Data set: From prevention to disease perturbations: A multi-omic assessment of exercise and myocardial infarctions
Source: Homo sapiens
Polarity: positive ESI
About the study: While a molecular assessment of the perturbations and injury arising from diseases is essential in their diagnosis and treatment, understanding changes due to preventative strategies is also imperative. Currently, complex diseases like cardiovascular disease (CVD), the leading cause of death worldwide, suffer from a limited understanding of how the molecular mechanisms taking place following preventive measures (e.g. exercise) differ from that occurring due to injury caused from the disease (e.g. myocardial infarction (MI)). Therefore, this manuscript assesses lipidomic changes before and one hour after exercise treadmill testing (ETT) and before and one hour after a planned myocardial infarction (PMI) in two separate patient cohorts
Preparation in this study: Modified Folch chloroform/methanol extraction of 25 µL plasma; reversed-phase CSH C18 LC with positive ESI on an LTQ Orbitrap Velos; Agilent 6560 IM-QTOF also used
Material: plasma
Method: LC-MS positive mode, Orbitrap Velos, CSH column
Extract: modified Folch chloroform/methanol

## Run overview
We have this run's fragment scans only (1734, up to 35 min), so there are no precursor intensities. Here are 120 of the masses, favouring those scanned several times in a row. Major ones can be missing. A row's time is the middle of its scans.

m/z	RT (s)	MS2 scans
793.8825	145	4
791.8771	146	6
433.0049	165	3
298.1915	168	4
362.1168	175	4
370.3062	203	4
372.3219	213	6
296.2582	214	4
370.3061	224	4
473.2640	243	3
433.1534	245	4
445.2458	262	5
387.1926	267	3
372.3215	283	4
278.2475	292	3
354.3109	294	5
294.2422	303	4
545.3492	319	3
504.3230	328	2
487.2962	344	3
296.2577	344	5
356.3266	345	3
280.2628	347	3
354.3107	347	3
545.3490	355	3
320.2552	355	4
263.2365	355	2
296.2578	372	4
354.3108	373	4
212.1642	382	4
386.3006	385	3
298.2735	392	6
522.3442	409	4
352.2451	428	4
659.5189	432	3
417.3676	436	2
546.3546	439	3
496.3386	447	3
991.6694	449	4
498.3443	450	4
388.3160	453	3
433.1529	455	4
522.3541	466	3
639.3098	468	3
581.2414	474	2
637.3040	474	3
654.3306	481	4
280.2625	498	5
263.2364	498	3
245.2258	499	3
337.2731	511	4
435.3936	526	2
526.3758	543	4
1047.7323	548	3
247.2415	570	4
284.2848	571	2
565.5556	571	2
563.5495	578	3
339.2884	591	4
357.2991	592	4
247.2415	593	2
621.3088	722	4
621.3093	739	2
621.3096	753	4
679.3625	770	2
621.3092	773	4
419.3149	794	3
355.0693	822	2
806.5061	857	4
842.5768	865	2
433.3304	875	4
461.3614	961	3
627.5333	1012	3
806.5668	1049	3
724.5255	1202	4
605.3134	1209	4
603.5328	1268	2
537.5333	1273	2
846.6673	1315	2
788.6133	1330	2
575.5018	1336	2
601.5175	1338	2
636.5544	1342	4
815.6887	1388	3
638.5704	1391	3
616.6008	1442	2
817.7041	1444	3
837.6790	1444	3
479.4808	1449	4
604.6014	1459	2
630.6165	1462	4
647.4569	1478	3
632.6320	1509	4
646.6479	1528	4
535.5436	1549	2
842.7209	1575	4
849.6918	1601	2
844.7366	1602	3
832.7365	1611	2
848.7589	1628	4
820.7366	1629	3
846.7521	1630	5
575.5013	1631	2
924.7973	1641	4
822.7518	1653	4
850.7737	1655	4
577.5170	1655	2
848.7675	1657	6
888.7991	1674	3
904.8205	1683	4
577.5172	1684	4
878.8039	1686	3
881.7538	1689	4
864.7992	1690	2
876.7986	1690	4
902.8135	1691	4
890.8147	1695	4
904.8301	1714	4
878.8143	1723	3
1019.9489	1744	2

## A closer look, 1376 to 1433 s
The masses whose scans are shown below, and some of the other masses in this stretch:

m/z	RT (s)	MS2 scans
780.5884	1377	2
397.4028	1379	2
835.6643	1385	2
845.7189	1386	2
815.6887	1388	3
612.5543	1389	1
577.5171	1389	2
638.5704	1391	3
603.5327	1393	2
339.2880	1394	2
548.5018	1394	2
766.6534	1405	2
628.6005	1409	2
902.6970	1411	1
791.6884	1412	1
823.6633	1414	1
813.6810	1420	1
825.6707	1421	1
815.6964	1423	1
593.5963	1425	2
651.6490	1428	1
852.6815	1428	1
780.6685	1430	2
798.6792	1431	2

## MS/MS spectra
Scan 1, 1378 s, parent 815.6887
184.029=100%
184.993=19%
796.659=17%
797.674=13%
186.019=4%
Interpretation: A weak lead: SM 42:2;O2, C47H93N2O6P, [M+H]+. The selected precursor is its M+2 isotope peak.

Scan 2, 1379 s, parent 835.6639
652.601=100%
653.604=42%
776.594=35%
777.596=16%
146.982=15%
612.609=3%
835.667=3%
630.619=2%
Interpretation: Lipid SM 42:2;O2 (C47H93N2O6P, [M+Na]+); chains and positions are not fixed.
Peaks:
835.667 precursor
776.594 C44H84NNaO6P+ (C3H9N lost)
146.982 C2H5NaO4P+

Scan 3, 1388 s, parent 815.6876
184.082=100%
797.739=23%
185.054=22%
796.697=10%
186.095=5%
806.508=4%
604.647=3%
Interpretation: Best ion formula, uncertain: C47H94N2O6P+. The selected precursor is its M+2 isotope peak.

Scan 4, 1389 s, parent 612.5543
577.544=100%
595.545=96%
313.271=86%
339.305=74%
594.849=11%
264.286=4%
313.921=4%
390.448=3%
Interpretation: Composition C37H74NO5+; not identified further. This scan alone may not settle the call.

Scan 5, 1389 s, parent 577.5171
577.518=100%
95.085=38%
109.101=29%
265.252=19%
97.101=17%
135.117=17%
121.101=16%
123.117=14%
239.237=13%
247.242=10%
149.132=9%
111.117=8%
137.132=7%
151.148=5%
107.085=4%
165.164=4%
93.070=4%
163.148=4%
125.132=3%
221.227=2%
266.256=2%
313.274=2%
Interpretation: Composition C37H69O4+; not identified further.
Peaks:
577.518 precursor
313.274 C19H37O3+
265.252 C18H33O+
247.242 C18H31+
239.237 C16H31O+
221.227 C16H29+
165.164 C12H21+
163.148 C12H19+
151.148 C11H19+
149.132 C11H17+
137.132 C10H17+
135.117 C10H15+
125.132 C9H17+
123.117 C9H15+
121.101 C9H13+
111.117 C8H15+
109.101 C8H13+
107.085 C8H11+
97.101 C7H13+
95.085 C7H11+
93.070 C7H9+

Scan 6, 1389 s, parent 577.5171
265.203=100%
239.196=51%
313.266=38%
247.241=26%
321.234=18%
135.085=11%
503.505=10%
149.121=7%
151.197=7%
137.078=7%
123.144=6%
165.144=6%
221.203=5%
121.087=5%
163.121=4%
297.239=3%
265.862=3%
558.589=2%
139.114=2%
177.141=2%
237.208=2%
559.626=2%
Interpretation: Best ion formula, uncertain: C37H69O4+. This scan alone may not settle the call.

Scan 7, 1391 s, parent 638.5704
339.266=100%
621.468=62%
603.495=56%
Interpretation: Best ion formula, uncertain: C39H76NO5+. This scan alone may not settle the call. Some main peaks are unassigned, so the spectrum may be mixed.

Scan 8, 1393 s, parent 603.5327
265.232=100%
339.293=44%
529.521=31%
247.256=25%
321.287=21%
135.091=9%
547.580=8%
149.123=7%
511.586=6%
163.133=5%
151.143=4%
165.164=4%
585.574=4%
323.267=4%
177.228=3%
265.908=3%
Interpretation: Composition C39H71O4+; not identified further. This scan alone may not settle the call.

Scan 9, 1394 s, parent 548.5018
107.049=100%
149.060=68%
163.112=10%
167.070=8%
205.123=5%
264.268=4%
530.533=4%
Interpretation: [M+NH4]+ of C35H62O3; probably Irganox 1076, CCCCCCCCCCCCCCCCCCOC(=O)CCc1cc(C(C)(C)C)c(O)c(C(C)(C)C)c1 or a near isomer.
Peaks:
205.123 C13H17O2+
167.070 C9H11O3+
163.112 C11H15O+
149.060 C9H9O2+
107.049 C7H7O+

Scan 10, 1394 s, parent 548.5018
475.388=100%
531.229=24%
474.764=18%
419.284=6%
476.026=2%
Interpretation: Composition C35H66NO3+; not identified further. This scan alone may not settle the call. Some main peaks are unassigned, so the spectrum may be mixed.

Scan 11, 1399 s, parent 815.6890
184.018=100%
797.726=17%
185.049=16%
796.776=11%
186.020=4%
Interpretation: Best ion formula, uncertain: C47H94N2O6P+. The selected precursor is its M+2 isotope peak.

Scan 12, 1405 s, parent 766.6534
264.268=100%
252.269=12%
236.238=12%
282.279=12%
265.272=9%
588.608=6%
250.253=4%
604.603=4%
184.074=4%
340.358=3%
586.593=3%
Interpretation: Ion C46H88NO7+, likely [M+H-H2O]+ of C46H89NO8; structure open.
Peaks:
588.608 C40H78NO+
282.279 C18H36NO+
264.268 C18H34N+
252.269 C17H34N+
236.238 C16H30N+

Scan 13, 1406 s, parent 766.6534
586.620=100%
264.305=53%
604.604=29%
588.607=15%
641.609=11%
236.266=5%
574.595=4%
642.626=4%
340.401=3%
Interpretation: Composition C46H88NO7+; not identified further. This scan alone may not settle the call. Some main peaks are unassigned, so the spectrum may be mixed.

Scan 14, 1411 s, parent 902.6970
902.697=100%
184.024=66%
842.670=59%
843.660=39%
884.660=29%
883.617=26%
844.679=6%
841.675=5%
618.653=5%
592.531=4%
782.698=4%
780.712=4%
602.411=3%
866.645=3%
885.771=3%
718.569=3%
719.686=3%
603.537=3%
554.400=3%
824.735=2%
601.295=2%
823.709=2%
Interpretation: Best ion formula, uncertain: C52H98NNaO7P+. This ion alone may not settle the call.

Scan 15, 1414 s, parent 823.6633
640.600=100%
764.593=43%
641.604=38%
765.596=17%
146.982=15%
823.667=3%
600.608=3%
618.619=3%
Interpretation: Ion C46H93N2NaO6P+, likely [M+Na]+ of C46H93N2O6P; structure open.
Peaks:
823.667 precursor
764.593 C43H84NNaO6P+ (C3H9N lost)
146.982 C2H5NaO4P+

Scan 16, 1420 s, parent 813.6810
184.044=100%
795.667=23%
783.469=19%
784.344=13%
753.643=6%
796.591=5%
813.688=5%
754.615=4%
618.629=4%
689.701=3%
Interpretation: Best ion formula, uncertain: C47H94N2O6P+. This scan alone may not settle the call.

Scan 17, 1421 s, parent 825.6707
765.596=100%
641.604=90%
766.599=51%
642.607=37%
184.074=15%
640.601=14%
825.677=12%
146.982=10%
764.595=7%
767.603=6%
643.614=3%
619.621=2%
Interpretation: Best ion formula, uncertain: C46H93N2NaO6P+. The selected precursor is its M+2 isotope peak.

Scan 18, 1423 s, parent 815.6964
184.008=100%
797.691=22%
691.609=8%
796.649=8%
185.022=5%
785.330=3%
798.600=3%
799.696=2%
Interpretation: Best ion formula, uncertain: C47H96N2O6P+.

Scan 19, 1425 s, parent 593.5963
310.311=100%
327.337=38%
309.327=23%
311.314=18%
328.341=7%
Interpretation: [M+H]+ of C38H76N2O2; probably CCCCCCCCCCCCCCCCCC(=O)NCCNC(=O)CCCCCCCCCCCCCCCCC or a near isomer.
Peaks:
327.337 C20H43N2O+
310.311 C20H40NO+
309.327 C20H41N2+

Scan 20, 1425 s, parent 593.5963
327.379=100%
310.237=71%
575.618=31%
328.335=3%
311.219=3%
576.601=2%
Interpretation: Best ion formula, uncertain: C38H77N2O2+. This scan alone may not settle the call. Some main peaks are unassigned, so the spectrum may be mixed.

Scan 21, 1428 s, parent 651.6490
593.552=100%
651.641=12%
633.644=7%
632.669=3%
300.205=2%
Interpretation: Likely inorganic or metal-containing ion.

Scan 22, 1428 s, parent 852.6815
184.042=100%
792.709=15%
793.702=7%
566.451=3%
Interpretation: Best ion formula, uncertain: C50H95NO7P+. This scan alone may not settle the call.

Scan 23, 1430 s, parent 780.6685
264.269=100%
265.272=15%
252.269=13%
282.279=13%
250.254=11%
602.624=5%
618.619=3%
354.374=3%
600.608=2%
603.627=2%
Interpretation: Ion C47H90NO7+, likely [M+H-H2O]+ of C47H91NO8; structure open.
Peaks:
602.624 C41H80NO+
282.279 C18H36NO+
264.269 C18H34N+
252.269 C17H34N+
250.254 C17H32N+

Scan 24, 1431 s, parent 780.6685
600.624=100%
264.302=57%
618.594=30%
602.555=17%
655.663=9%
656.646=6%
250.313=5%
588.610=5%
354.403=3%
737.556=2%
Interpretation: Composition C47H90NO7+; not identified further. This scan alone may not settle the call.

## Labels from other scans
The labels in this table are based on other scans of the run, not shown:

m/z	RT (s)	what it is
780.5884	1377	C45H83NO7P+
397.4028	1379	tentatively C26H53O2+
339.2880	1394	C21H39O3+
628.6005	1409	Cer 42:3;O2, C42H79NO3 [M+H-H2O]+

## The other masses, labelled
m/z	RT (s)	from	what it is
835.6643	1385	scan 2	SM 42:2;O2, C47H93N2O6P [M+Na]+
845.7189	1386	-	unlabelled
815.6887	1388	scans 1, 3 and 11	perhaps an isotope peak of C47H94N2O6P+
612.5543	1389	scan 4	probably C37H74NO5+
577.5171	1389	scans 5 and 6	C37H69O4+
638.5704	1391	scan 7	tentatively C39H76NO5+ (the spectrum may be mixed)
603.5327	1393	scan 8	probably C39H71O4+
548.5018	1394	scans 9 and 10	likely Irganox 1076 or an isomer, C35H62O3 [M+NH4]+, usually a lab contaminant
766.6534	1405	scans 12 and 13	probably C46H89NO8 [M+H-H2O]+
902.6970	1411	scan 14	tentatively C52H98NNaO7P+
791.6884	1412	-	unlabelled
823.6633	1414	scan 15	probably C46H93N2O6P [M+Na]+
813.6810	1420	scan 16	tentatively C47H94N2O6P+
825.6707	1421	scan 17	perhaps an isotope peak of C46H93N2NaO6P+
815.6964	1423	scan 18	tentatively C47H96N2O6P+
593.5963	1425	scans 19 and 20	likely CCCCCCCCCCCCCCCCCC(=O)NCCNC(=O)CCCCCCCCCCCCCCCCC or an isomer, C38H76N2O2 [M+H]+, usually a lab contaminant
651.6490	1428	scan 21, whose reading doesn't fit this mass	unlabelled
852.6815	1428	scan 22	tentatively C50H95NO7P+
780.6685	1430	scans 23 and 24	probably C47H91NO8 [M+H-H2O]+
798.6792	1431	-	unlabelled